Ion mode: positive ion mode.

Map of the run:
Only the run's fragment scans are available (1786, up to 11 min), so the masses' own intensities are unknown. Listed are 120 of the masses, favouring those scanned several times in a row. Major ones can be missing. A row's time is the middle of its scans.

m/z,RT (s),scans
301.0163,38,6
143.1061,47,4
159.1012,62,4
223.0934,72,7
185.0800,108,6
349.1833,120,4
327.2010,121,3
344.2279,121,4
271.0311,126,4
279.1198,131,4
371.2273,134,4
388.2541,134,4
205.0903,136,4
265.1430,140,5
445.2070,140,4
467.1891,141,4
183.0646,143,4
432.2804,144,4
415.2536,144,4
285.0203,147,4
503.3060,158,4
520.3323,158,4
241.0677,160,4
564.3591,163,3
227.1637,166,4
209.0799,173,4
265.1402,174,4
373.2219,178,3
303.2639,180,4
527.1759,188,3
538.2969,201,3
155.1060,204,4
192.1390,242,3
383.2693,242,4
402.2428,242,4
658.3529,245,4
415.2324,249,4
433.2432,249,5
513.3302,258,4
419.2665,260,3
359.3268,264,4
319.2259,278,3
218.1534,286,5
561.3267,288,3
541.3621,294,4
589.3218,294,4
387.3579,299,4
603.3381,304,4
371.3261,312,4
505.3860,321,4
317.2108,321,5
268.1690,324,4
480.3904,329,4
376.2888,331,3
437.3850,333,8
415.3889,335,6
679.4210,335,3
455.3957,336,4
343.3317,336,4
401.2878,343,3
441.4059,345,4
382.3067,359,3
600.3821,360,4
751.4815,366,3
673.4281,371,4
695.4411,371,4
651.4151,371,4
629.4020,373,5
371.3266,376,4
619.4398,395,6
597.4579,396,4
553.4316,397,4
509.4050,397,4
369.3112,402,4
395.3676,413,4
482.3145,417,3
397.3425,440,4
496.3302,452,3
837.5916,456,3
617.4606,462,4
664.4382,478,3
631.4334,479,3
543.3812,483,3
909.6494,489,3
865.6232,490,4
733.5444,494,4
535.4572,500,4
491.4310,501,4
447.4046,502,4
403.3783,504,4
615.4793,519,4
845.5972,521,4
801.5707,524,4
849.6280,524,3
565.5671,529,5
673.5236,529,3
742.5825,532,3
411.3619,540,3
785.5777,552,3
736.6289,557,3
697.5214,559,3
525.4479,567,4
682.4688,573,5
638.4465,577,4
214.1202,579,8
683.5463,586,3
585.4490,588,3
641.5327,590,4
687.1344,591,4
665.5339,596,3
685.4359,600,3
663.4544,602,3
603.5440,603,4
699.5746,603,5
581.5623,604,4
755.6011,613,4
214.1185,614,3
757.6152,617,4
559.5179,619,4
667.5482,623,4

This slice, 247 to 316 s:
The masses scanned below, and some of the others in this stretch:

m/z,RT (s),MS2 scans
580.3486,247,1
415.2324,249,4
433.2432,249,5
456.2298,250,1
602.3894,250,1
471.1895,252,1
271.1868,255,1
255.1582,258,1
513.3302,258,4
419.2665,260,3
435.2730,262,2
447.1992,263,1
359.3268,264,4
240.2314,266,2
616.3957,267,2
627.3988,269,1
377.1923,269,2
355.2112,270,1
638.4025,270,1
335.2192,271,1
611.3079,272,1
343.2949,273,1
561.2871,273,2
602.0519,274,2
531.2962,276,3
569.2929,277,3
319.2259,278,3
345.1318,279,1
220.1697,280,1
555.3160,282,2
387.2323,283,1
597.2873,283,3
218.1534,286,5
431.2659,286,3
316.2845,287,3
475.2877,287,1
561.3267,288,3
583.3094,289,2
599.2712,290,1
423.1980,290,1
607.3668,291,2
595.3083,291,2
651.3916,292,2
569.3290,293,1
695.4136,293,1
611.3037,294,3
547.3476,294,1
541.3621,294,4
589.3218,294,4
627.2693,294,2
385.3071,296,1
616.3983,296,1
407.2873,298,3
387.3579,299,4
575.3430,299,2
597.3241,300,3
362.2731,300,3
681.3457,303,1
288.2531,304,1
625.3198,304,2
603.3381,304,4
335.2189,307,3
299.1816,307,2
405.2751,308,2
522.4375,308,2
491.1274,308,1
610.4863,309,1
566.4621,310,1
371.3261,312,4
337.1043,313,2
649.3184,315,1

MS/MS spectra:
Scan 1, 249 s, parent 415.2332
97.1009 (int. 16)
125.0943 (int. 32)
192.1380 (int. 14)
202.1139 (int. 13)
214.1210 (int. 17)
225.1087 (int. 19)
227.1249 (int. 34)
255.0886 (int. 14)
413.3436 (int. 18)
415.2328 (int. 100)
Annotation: Ion formula probably C21H35O8+. This scan alone may not settle the call.

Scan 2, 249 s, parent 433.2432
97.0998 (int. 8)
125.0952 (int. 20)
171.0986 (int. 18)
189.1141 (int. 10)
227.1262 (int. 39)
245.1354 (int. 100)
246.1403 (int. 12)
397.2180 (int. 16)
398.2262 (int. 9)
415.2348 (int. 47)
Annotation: Ion formula probably C21H37O9+. This scan alone may not settle the call.

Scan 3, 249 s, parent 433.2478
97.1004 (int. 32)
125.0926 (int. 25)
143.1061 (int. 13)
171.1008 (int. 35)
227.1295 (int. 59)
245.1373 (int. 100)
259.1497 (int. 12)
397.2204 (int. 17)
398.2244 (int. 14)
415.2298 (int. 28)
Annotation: Low-mass fragments fit 171.1008 C9H15O3+, 143.1061 C8H15O2+, 97.1004 C7H13+. No confident formula. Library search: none.

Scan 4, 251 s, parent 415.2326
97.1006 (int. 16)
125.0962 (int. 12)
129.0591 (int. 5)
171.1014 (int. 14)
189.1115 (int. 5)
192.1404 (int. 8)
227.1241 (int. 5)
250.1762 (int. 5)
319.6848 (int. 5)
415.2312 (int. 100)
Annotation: Ion formula probably C21H35O8+.

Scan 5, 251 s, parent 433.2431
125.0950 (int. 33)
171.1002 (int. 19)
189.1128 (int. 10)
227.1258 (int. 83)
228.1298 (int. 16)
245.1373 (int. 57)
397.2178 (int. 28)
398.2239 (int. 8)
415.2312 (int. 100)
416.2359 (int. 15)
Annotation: Ion formula probably C21H37O9+. This scan alone may not settle the call. Confidence 0.74.
Assigned peaks:
- 415.2312 C21H35O8+ loss of H2O
- 245.1373 C12H21O5+
- 227.1258 C12H19O4+
- 171.1002 C9H15O3+
- 125.0950 C8H13O+

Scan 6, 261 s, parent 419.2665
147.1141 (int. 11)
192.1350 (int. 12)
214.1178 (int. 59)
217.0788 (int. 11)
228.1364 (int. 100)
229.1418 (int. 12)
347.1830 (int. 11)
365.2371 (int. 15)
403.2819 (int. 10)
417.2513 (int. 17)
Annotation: Ion formula probably C22H35N4O4+. This scan alone may not settle the call. Confidence 0.51.
Assigned peaks:
- 347.1830 C18H25N3O4+•
- 228.1364 C15H18NO+
- 214.1178 C9H16N3O3+

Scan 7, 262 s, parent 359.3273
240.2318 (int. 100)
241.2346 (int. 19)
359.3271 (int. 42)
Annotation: [M]+ of C20H43N2O3; a weak lead is CCCCCCCCCCCC(=O)NCCC[N+](C)(C)CC(O)CO or something close to it. Confidence 0.69. Class: Fatty Acyls. This scan alone may not settle the call.
Assigned peaks:
- 359.3271 precursor
- 240.2318 C15H30NO+

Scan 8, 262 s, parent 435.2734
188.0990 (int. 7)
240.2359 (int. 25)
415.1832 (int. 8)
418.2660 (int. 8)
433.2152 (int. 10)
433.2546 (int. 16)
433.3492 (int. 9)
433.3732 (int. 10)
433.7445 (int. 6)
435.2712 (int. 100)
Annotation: Ion formula probably C23H40NaO6+. This scan alone may not settle the call.

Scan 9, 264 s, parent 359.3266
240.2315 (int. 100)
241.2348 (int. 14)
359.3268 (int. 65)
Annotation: [M]+ of C20H43N2O3; probably CCCCCCCCCCCC(=O)NCCC[N+](C)(C)CC(O)CO or a near isomer. Confidence 0.74. Class: Fatty Acyls.
Assigned peaks:
- 359.3268 precursor
- 240.2315 C15H30NO+

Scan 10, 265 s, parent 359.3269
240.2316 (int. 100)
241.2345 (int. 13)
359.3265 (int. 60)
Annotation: [M]+ of C20H43N2O3; probably CCCCCCCCCCCC(=O)NCCC[N+](C)(C)CC(O)CO or a near isomer. Confidence 0.74. Class: Fatty Acyls.
Assigned peaks:
- 359.3265 precursor
- 240.2316 C15H30NO+

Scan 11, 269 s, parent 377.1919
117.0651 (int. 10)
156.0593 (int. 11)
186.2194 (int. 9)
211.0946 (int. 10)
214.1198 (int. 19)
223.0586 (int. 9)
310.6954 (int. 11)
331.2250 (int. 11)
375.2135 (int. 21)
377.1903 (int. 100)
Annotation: Ion formula probably C19H30NaO6+. Another ion of the same compound would help confirm this.

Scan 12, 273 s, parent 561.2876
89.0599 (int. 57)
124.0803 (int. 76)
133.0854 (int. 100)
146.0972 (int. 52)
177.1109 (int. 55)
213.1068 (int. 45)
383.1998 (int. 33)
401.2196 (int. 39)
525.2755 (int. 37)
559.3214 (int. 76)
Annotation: Low-mass fragments fit 133.0854 C6H13O3+, 89.0599 C4H9O2+. Commonly read as 133.0854 (polyethylene glycol unit), 89.0599 (polyethylene glycol unit), though other structures fit. No confident formula. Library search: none.

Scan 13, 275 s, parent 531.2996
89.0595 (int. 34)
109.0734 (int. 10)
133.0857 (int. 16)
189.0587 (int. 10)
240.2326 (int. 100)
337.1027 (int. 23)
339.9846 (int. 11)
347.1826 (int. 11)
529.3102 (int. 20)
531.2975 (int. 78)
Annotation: Low-mass fragments fit 133.0857 C6H13O3+, 89.0595 C4H9O2+. Commonly read as 133.0857 (polyethylene glycol unit), 89.0595 (polyethylene glycol unit), though other structures fit. No confident formula. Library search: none.

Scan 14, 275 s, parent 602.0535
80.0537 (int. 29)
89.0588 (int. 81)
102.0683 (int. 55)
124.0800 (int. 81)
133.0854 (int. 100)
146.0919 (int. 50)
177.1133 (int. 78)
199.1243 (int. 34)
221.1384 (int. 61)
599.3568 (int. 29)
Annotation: Low-mass fragments fit 133.0854 C6H13O3+, 89.0588 C4H9O2+. Commonly read as 133.0854 (polyethylene glycol unit), 89.0588 (polyethylene glycol unit), though other structures fit. No confident formula. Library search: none.

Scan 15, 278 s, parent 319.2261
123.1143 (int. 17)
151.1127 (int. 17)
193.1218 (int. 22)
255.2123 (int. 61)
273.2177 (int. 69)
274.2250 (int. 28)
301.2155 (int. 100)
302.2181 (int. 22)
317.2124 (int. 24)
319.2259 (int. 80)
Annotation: The ion is C20H31O3+. This scan alone may not settle the call.

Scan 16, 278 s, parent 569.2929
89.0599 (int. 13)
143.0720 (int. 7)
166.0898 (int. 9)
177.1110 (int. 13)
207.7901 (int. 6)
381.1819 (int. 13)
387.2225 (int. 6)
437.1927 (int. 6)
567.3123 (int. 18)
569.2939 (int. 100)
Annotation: Low-mass fragments fit 89.0599 C4H9O2+. Commonly read as 89.0599 (polyethylene glycol unit), though other structures fit. No confident formula. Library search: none.

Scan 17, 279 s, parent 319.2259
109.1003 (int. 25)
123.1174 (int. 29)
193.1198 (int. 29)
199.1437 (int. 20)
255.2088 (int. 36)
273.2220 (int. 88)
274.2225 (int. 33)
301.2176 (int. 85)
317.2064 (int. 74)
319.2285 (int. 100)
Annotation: Mass differences fit CH2O2 + H2O to 255.2088. Low-mass fragments fit 109.1003 C8H13+. No confident formula. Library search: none.

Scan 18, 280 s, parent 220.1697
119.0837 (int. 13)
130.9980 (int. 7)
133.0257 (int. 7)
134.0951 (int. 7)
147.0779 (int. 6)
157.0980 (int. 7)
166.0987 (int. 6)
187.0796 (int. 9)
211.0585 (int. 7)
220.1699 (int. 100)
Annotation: Ion formula probably C14H22NO+. This spectrum alone may not be enough to confirm it.

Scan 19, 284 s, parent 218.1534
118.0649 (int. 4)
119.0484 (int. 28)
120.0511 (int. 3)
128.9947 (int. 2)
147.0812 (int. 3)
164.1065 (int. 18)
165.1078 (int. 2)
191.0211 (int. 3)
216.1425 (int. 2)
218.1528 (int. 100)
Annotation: Likely formula C14H19NO ([M+H]+, ion C14H20NO+). This scan alone may not settle the call. Confidence 0.77.
Assigned peaks:
- 218.1528 precursor
- 164.1065 C10H14NO+ loss of C4H6
- 119.0484 C8H7O+ loss of C6H13N
- 118.0649 C8H8N+

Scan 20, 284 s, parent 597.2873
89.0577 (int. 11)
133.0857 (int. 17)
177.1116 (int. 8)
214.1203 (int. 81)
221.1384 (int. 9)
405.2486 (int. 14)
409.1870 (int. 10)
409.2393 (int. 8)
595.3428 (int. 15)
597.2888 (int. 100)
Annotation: Low-mass fragments fit 133.0857 C6H13O3+. Commonly read as 133.0857 (polyethylene glycol unit), though other structures fit. No confident formula. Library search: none.

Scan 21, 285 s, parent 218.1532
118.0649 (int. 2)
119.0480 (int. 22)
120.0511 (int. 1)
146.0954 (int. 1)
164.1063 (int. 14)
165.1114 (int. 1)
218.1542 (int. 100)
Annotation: Likely formula C14H19NO ([M+H]+, ion C14H20NO+). Confidence 0.98. Class: Benzene and substituted derivatives.
Assigned peaks:
- 218.1542 precursor
- 164.1063 C10H14NO+ loss of C4H6
- 146.0954 C10H12N+ loss of C4H8O
- 119.0480 C8H7O+ loss of C6H13N
- 118.0649 C8H8N+

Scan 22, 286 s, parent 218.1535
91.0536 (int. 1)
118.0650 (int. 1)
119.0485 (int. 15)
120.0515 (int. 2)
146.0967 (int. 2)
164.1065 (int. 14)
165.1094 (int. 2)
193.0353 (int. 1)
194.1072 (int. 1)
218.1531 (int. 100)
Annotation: Likely formula C14H19NO ([M+H]+, ion C14H20NO+). This scan alone may not settle the call. Confidence 0.77.
Assigned peaks:
- 218.1531 precursor
- 164.1065 C10H14NO+ loss of C4H6
- 119.0485 C8H7O+ loss of C6H13N
- 118.0650 C8H8N+
- 91.0536 C7H7+

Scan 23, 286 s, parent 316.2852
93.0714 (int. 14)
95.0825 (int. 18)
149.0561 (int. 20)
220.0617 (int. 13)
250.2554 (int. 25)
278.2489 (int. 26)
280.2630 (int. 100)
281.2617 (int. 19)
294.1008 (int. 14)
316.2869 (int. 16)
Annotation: Ion formula probably C18H38NO3+.

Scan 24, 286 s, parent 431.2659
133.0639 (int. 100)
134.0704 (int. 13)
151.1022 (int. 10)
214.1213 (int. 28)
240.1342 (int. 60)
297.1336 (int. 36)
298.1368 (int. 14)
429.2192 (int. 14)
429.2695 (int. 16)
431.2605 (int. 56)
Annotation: Low-mass fragments fit 134.0704 C7H8N3+. No confident formula. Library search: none.

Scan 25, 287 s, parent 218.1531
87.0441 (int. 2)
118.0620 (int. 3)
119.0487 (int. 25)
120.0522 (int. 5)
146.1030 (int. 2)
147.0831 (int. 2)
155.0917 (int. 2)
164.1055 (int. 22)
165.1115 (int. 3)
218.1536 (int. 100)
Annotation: Likely formula C14H19NO ([M+H]+, ion C14H20NO+). This scan alone may not settle the call. Confidence 0.76.
Assigned peaks:
- 218.1536 precursor
- 164.1055 C10H14NO+ loss of C4H6
- 119.0487 C8H7O+ loss of C6H13N

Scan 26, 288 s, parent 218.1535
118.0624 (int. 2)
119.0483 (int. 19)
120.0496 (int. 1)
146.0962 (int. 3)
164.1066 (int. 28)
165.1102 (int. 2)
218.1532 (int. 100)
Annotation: Likely formula C14H19NO ([M+H]+, ion C14H20NO+). Confidence 0.97. Class: Benzene and substituted derivatives.
Assigned peaks:
- 218.1532 precursor
- 164.1066 C10H14NO+ loss of C4H6
- 146.0962 C10H12N+ loss of C4H8O
- 119.0483 C8H7O+ loss of C6H13N

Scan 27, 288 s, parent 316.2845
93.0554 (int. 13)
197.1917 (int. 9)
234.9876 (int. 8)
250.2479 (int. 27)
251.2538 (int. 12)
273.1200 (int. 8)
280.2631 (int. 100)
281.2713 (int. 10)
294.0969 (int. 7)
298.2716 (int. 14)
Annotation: The ion is C18H38NO3+. Confidence 0.99.
Assigned peaks:
- 298.2716 C18H36NO2+ loss of H2O
- 280.2631 C18H34NO+ loss of 2 H2O
Ranked candidates:
- FA 18:1+1O, CCCCCCCCC1OC1CCCCCCCC(=O)O as [M+NH4]+: 26%
- Prosopine, CC(O)CCCCCCCCCCC1CCC(O)C(CO)N1 as [M+H]+: 8%
- 2-(hydroxymethyl)-5-tridecylpyrrolidine-3,4-diol, CCCCCCCCCCCCCC1NC(CO)C(O)C1O as [M+H]+: 7%
- something else: 59%

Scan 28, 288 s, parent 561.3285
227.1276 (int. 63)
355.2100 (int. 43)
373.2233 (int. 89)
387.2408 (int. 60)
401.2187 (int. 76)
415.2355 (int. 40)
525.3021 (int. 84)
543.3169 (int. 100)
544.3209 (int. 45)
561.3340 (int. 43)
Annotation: Ion formula probably C28H49O11+. This scan alone may not settle the call.

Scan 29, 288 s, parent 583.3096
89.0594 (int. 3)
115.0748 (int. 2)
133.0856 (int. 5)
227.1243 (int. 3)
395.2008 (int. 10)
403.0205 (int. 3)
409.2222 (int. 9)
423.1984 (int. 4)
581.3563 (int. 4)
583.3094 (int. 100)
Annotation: Low-mass fragments fit 133.0856 C6H13O3+, 115.0748 C6H11O2+, 89.0594 C4H9O2+. Commonly read as 133.0856 (polyethylene glycol unit), 89.0594 (polyethylene glycol unit), though other structures fit. No confident formula. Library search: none.

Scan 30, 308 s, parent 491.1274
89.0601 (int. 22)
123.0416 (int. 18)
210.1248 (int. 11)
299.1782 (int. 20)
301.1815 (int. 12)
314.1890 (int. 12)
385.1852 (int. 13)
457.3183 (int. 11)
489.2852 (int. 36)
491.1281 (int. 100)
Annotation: Ion formula probably C21H20N6NaO7+. Another ion of the same compound would help confirm this.

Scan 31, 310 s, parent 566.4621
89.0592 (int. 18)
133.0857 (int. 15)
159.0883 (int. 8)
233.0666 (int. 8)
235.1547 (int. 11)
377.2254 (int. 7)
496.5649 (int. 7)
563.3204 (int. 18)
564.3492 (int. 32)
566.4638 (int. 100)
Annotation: Low-mass fragments fit 133.0857 C6H13O3+, 89.0592 C4H9O2+. Commonly read as 133.0857 (polyethylene glycol unit), 89.0592 (polyethylene glycol unit), though other structures fit. No confident formula. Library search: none.

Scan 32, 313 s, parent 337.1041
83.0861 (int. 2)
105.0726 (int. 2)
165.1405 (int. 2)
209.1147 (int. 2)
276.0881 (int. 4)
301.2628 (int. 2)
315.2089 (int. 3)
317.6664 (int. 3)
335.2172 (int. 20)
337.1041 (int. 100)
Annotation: Ion formula probably C18H18NaO5+. This scan alone may not settle the call.

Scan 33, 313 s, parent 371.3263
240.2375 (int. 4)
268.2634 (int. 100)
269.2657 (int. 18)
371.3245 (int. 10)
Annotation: The ion is C21H43N2O3+. This scan alone may not settle the call.

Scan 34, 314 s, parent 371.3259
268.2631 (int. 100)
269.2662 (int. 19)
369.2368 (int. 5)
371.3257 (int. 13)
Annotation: Ion formula probably C21H43N2O3+. This scan alone may not settle the call. Confidence 0.87.
Assigned peaks:
- 371.3257 precursor
- 268.2631 C17H34NO+

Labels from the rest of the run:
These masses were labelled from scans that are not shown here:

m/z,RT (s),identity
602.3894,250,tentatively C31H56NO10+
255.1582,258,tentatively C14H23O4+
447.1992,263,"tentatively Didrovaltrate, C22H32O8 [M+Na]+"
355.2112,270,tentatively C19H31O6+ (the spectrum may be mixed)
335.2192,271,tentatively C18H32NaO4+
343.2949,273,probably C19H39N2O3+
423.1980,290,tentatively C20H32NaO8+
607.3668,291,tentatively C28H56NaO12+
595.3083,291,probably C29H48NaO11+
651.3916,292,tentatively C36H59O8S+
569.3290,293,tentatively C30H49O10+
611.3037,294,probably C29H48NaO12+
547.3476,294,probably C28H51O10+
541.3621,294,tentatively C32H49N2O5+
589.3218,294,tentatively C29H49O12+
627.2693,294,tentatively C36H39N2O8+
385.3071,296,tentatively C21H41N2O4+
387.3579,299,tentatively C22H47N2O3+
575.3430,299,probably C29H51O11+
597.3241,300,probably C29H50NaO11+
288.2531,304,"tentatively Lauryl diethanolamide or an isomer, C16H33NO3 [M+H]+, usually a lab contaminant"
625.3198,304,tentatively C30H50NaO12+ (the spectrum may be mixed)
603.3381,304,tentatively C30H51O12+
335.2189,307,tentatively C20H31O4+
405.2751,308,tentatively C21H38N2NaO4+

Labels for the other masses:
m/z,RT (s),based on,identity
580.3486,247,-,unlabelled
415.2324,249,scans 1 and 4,tentatively C21H35O8+
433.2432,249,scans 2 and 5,tentatively C21H37O9+
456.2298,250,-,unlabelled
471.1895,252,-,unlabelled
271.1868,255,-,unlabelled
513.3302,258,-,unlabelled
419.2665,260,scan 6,tentatively C22H35N4O4+
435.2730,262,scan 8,tentatively C23H40NaO6+
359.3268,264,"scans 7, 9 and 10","likely CCCCCCCCCCCC(=O)NCCC[N+](C)(C)CC(O)CO or an isomer, C20H43N2O3 [M]+, usually a lab contaminant"
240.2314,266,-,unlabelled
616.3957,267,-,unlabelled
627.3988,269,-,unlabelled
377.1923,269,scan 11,tentatively C19H30NaO6+
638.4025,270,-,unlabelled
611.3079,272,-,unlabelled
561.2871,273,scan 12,unlabelled
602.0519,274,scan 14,unlabelled
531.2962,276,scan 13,unlabelled
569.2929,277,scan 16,unlabelled
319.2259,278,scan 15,probably C20H31O3+
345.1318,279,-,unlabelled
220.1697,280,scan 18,tentatively C14H22NO+
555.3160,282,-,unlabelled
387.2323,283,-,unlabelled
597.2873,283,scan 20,unlabelled
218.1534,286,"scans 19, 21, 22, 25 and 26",probably C14H19NO [M+H]+
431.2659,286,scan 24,unlabelled
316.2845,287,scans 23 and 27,tentatively C18H38NO3+
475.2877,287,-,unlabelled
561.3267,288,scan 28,tentatively C28H49O11+
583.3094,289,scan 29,unlabelled
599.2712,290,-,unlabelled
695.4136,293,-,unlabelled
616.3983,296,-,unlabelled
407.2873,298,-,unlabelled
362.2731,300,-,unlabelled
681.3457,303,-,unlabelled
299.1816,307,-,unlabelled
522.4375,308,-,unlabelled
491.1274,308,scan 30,tentatively C21H20N6NaO7+
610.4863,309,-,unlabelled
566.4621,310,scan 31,unlabelled
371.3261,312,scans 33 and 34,probably C21H43N2O3+
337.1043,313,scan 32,tentatively C18H18NaO5+
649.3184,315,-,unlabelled